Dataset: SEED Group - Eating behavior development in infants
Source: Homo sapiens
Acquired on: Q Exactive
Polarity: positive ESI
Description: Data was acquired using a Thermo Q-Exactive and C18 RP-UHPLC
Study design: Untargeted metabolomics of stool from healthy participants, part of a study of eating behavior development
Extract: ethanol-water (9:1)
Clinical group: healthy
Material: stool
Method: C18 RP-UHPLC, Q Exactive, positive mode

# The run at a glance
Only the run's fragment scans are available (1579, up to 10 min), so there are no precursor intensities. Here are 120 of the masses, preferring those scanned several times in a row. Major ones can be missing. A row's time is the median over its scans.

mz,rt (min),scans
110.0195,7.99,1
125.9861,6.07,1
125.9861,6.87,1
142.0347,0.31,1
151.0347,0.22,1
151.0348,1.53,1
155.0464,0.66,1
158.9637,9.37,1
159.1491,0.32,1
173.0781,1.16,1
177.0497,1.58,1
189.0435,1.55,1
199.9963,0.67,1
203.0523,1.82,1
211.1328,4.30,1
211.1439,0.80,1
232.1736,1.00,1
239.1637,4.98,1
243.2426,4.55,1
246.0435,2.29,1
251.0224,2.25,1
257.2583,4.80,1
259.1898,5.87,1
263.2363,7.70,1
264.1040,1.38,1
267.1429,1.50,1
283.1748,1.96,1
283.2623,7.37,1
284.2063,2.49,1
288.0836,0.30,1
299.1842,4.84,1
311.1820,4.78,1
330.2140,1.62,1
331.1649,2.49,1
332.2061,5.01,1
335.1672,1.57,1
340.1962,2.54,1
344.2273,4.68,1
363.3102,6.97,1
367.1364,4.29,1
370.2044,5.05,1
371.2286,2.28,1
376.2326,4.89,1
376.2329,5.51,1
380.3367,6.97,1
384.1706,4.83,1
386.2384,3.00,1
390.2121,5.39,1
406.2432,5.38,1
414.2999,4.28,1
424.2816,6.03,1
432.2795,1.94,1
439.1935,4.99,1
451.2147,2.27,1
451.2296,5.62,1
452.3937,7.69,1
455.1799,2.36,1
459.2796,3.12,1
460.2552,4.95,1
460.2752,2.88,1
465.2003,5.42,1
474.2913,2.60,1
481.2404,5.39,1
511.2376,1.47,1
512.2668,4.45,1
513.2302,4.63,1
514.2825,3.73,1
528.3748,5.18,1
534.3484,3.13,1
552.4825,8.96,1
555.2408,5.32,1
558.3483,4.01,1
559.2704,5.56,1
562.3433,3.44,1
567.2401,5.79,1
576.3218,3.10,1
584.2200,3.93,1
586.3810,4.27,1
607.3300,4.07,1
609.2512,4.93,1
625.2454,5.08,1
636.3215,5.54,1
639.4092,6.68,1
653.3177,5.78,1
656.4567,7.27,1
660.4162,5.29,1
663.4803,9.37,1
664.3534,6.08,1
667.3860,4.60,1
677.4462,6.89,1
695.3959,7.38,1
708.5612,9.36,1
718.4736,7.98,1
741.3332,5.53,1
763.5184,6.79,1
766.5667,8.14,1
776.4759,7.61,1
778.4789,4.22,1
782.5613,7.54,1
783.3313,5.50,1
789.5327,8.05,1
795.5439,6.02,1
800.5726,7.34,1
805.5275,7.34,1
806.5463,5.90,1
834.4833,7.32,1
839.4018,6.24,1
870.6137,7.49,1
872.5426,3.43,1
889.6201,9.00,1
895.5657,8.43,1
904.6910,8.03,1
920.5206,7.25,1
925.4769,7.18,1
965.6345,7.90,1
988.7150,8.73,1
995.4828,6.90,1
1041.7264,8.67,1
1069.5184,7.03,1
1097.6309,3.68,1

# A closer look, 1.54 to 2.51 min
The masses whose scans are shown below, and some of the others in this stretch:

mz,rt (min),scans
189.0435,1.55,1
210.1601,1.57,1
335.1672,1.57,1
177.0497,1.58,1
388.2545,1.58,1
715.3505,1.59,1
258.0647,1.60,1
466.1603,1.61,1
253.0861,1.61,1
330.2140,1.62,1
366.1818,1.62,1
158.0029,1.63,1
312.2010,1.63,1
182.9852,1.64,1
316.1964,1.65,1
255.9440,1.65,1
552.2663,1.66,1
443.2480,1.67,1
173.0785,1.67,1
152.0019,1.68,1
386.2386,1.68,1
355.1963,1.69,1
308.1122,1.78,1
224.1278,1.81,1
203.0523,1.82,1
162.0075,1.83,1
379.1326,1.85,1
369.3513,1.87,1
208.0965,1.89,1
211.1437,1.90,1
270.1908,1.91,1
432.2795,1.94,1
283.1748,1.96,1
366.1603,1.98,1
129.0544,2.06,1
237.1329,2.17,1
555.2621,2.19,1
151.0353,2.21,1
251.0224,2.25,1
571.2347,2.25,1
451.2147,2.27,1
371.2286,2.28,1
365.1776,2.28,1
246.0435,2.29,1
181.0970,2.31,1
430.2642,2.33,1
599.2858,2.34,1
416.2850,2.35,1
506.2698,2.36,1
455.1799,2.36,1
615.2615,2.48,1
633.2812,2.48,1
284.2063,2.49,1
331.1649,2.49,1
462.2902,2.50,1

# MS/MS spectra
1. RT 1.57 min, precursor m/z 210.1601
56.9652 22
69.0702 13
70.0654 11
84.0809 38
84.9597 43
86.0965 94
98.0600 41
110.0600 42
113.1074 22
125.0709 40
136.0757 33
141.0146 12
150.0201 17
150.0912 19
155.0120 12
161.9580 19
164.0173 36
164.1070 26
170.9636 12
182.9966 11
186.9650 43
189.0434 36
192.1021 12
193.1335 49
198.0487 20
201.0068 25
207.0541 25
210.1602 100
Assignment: C11H20N3O+; most likely C11H19N3O as [M+H]+. No structure assigned.
Annotated peaks:
  69.0702 C5H9+
  70.0654 C4H8N+
  84.0809 C5H10N+
  86.0965 C5H12N+
  98.0600 C5H8NO+
  110.0600 C6H8NO+
  113.1074 C6H13N2+ (C5H7NO lost)
  125.0709 C6H9N2O+ (C5H11N lost)
  136.0757 C8H10NO+ (C3H10N2 lost)
  150.0912 C9H12NO+ (C2H8N2 lost)
  164.1070 C10H14NO+ (CH6N2 lost)
  193.1335 C11H17N2O+ (NH3 lost)
  210.1602 precursor

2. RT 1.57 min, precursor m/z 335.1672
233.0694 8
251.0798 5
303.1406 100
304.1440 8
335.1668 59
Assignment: C13H28NaO8+; most likely C13H28O8 as [M+Na]+. No structure assigned. Another ion of the same compound would help confirm this.
Annotated peaks:
  303.1406 C12H24NaO7+ (CH4O lost)
  335.1668 precursor

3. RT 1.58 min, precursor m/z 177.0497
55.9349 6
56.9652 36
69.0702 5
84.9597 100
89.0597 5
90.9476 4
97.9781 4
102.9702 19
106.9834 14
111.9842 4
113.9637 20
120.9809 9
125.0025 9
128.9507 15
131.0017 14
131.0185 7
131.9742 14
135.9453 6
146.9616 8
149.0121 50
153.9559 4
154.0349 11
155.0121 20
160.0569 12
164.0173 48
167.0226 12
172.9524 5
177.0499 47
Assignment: Not annotated.

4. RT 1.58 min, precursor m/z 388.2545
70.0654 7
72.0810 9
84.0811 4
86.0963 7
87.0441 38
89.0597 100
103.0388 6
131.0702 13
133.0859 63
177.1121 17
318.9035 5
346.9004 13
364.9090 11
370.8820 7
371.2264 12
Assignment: [M+NH4]+ of C16H34O9, probably Octaethylene glycol, OCCOCCOCCOCCOCCOCCOCCOCCO. Likely class: Organooxygen compounds.
Annotated peaks:
  87.0441 C4H7O2+
  89.0597 C4H9O2+ from *CCOCCO
  103.0388 C4H7O3+
  131.0702 C6H11O3+
  177.1121 C8H17O4+ from *CCOCCOCCOCCO
  371.2264 C16H35O9+ (NH3 lost)
Candidates for C16H34O9 [M+NH4]+, with the chance of each:
  Octaethylene glycol, OCCOCCOCCOCCOCCOCCOCCOCCO (0.86)
  none of these (0.14)

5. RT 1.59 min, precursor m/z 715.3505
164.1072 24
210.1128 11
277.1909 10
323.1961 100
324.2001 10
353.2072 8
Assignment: Low-mass fragments fit 164.1072 C10H14NO+.

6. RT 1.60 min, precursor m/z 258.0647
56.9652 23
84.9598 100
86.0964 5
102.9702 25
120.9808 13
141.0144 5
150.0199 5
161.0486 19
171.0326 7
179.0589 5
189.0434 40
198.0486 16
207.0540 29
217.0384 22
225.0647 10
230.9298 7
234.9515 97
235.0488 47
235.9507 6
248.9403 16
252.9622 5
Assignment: Probably not a sample metabolite as such: calcium adduct ion, CaC9H16NO5+.

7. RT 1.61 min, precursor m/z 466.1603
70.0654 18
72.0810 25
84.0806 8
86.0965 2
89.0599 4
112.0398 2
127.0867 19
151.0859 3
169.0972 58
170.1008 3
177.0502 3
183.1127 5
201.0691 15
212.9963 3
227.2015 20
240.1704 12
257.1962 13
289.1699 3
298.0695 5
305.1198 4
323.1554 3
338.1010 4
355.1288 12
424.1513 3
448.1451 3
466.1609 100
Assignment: Low-mass fragments fit 169.0972 C8H13N2O2+, 127.0867 C6H11N2O+, 89.0599 C4H9O2+, 84.0806 C5H10N+, 72.0810 C4H10N+, 70.0654 C4H8N+. Often a marker: 70.0654 (proline immonium); isomers are possible.

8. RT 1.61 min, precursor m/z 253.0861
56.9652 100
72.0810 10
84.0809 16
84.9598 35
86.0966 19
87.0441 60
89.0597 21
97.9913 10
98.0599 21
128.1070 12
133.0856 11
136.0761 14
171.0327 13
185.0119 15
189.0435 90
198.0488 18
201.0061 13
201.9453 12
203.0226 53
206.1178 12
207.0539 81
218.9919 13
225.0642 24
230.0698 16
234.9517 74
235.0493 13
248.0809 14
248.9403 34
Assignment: Probably not a sample metabolite as such: calcium adduct ion, CaC10H17N2O3+.

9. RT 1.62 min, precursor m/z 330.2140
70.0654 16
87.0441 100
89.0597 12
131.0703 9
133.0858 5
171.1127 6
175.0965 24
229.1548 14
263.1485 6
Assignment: Low-mass fragments fit 171.1127 C8H15N2O2+, 89.0597 C4H9O2+, 87.0441 C4H7O2+, 70.0654 C4H8N+. Often a marker: 70.0654 (proline immonium); isomers are possible.

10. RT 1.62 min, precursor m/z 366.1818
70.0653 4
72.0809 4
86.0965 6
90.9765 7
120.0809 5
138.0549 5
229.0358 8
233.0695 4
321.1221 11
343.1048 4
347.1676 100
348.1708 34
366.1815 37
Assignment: Low-mass fragments fit 138.0549 C7H8NO2+, 86.0965 C5H12N+.

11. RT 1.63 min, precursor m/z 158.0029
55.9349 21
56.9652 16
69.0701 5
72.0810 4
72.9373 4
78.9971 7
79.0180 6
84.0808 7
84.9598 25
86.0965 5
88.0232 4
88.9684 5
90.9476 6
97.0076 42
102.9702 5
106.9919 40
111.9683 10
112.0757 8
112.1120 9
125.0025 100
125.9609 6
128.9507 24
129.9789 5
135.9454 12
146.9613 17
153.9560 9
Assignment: Low-mass fragments fit 79.0180 C5H3O+.

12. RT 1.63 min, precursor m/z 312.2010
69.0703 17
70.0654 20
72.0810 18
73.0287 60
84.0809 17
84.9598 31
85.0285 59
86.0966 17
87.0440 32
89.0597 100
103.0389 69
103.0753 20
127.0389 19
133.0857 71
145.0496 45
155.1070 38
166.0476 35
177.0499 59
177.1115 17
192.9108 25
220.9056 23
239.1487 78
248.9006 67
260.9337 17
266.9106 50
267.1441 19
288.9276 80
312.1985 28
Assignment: Best ion formula, uncertain: C13H30NO7+. The call may need more than this one scan.
Annotated peaks:
  69.0703 C5H9+
  73.0287 C3H5O2+
  85.0285 C4H5O2+
  87.0440 C4H7O2+
  89.0597 C4H9O2+
  103.0389 C4H7O3+
  103.0753 C5H11O2+
  127.0389 C6H7O3+
  145.0496 C6H9O4+
  155.1070 C9H15O2+
  177.1115 C8H17O4+
  239.1487 C10H23O6+ (C3H7NO lost)
  267.1441 C11H23O7+ (C2H7N lost)
  312.1985 precursor

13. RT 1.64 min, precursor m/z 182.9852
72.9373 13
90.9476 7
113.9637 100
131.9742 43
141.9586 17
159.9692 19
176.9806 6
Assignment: Reads as inorganic or metal-containing ion.

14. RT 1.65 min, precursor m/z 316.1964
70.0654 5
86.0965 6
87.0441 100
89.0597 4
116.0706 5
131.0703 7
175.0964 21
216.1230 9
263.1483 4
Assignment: Low-mass fragments fit 116.0706 C5H10NO2+, 87.0441 C4H7O2+, 86.0965 C5H12N+, 70.0654 C4H8N+.

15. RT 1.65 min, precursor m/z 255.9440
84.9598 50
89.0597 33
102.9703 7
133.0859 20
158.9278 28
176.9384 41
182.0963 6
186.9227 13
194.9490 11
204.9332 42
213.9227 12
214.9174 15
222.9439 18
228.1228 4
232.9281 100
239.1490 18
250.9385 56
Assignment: Reads as inorganic or metal-containing ion.

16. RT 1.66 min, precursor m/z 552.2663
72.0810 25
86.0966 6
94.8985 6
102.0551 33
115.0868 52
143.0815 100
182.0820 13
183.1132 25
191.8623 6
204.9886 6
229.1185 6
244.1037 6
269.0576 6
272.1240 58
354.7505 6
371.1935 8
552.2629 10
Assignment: Low-mass fragments fit 143.0815 C6H11N2O2+, 115.0868 C5H11N2O+, 102.0551 C4H8NO2+, 86.0966 C5H12N+, 72.0810 C4H10N+.

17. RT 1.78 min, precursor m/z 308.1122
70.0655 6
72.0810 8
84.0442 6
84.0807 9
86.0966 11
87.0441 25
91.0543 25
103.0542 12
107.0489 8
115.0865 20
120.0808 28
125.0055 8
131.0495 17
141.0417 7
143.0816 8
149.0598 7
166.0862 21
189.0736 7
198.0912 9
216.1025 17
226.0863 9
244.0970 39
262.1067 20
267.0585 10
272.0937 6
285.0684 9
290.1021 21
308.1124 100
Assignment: C15H18NO6+; most likely C15H17NO6 as [M+H]+. No structure assigned.
Annotated peaks:
  70.0655 C4H8N+
  72.0810 C4H10N+
  84.0442 C4H6NO+
  84.0807 C5H10N+
  86.0966 C5H12N+
  87.0441 C4H7O2+
  91.0543 C7H7+
  103.0542 C8H7+
  107.0489 C7H7O+
  120.0808 C8H10N+
  131.0495 C9H7O+
  141.0417 C6H7NO3+•
  149.0598 C9H9O2+
  166.0862 C9H12NO2+
  198.0912 C13H12NO+
  216.1025 C13H14NO2+ (C2H4O4 lost)
  226.0863 C14H12NO2+
  244.0970 C14H14NO3+ (CH2O2 + H2O lost)
  262.1067 C14H16NO4+ (CH2O2 lost)
  290.1021 C15H16NO5+ (H2O lost)
  308.1124 precursor

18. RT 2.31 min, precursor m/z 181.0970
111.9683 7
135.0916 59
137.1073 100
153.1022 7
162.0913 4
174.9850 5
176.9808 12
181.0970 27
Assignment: Ion formula C9H13N2O2+; adduct and structure open.
Annotated peaks:
  135.0916 C8H11N2+ (CH2O2 lost)
  137.1073 C8H13N2+ (CO2 lost)
  153.1022 C8H13N2O+ (CO lost)
  181.0970 precursor

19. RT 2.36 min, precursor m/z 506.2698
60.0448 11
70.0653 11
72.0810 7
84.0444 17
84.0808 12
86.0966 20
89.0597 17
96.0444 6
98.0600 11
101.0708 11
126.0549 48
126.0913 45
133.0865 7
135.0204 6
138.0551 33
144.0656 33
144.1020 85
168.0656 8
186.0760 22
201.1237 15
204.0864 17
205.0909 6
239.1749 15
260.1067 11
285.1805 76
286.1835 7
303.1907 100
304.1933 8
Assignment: Best ion formula, uncertain: C22H40N3O10+.
Annotated peaks:
  60.0448 C2H6NO+
  70.0653 C4H8N+
  72.0810 C4H10N+
  84.0444 C4H6NO+
  84.0808 C5H10N+
  86.0966 C5H12N+
  89.0597 C4H9O2+
  96.0444 C5H6NO+
  98.0600 C5H8NO+
  101.0708 C4H9N2O+
  126.0549 C6H8NO2+
  126.0913 C7H12NO+
  138.0551 C7H8NO2+
  144.0656 C6H10NO3+
  144.1020 C7H14NO2+
  168.0656 C8H10NO3+
  186.0760 C8H12NO4+
  201.1237 C9H17N2O3+
  204.0864 C8H14NO5+
  239.1749 C13H23N2O2+
  260.1067 C18H14NO+
  285.1805 C14H25N2O4+
  303.1907 C14H27N2O5+

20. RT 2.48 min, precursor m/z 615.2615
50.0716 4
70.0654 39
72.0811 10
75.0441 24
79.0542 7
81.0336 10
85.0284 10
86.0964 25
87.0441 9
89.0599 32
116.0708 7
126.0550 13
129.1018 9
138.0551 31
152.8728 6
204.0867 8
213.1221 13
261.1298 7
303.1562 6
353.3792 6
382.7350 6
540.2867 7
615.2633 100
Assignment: Low-mass fragments fit 138.0551 C7H8NO2+, 126.0550 C6H8NO2+, 116.0708 C5H10NO2+, 89.0599 C4H9O2+, 87.0441 C4H7O2+, 86.0964 C5H12N+, 85.0284 C4H5O2+, 81.0336 C5H5O+, 79.0542 C6H7+, 75.0441 C3H7O2+, 72.0811 C4H10N+, 70.0654 C4H8N+. Often a marker: 89.0599 (polyethylene glycol unit), 86.0964 (leucine or isoleucine immonium), 70.0654 (proline immonium); isomers are possible.

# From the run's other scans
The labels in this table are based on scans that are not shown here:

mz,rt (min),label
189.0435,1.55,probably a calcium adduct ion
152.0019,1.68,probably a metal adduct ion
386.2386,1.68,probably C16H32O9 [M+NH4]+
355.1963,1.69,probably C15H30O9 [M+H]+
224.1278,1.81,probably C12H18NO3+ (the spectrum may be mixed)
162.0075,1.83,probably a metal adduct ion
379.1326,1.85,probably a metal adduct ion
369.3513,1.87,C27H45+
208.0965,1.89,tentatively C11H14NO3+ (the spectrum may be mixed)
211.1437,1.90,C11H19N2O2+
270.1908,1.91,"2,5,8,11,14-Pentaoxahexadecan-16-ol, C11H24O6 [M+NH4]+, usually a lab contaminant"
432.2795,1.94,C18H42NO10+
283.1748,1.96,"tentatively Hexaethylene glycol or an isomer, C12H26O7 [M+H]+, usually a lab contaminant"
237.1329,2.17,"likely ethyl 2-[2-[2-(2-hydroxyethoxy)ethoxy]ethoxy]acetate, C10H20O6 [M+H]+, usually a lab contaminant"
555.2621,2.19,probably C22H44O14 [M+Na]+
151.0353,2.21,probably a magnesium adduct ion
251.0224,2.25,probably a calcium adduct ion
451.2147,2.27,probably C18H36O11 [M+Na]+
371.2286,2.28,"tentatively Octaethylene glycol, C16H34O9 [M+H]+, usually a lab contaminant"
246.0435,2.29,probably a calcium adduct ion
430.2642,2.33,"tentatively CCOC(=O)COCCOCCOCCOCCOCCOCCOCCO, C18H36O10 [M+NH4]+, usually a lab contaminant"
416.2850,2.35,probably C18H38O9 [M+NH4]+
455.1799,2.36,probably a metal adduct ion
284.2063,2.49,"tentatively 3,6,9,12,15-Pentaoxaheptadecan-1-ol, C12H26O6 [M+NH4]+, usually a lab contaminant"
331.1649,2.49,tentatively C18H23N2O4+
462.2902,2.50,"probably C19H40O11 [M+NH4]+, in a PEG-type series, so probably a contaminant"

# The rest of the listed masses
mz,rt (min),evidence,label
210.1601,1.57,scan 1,probably C11H19N3O [M+H]+
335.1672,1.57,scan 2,probably C13H28O8 [M+Na]+
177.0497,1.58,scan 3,not assigned
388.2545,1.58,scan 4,"likely Octaethylene glycol, C16H34O9 [M+NH4]+, usually a lab contaminant"
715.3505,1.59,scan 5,not assigned
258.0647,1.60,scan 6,probably a calcium adduct ion
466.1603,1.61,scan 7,not assigned
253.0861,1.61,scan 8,probably a calcium adduct ion
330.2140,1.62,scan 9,not assigned
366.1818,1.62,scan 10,not assigned
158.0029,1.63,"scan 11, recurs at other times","not assigned (perhaps background, or a peak's tail)"
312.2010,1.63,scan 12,tentatively C13H30NO7+
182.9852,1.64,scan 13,probably an inorganic or metal-containing ion
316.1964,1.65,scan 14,not assigned
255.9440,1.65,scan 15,probably an inorganic or metal-containing ion
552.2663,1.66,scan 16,not assigned
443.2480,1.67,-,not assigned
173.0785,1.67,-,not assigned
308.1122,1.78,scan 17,probably C15H17NO6 [M+H]+
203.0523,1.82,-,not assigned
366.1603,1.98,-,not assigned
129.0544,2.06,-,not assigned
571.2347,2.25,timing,probably [M+K]+ of the molecule that gives 555.2621 (C22H44O14)
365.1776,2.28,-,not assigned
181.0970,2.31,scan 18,C9H13N2O2+
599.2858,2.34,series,"probably an ethoxylated polymer, one of a series with steps of C2H4O"
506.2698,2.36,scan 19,tentatively C22H40N3O10+
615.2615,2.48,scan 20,not assigned
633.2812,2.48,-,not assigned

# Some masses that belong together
- At 2.19 min, 2 masses probably come from one molecule, C22H44O14: 555.2621 [M+Na]+ and 571.2347 [M+K]+.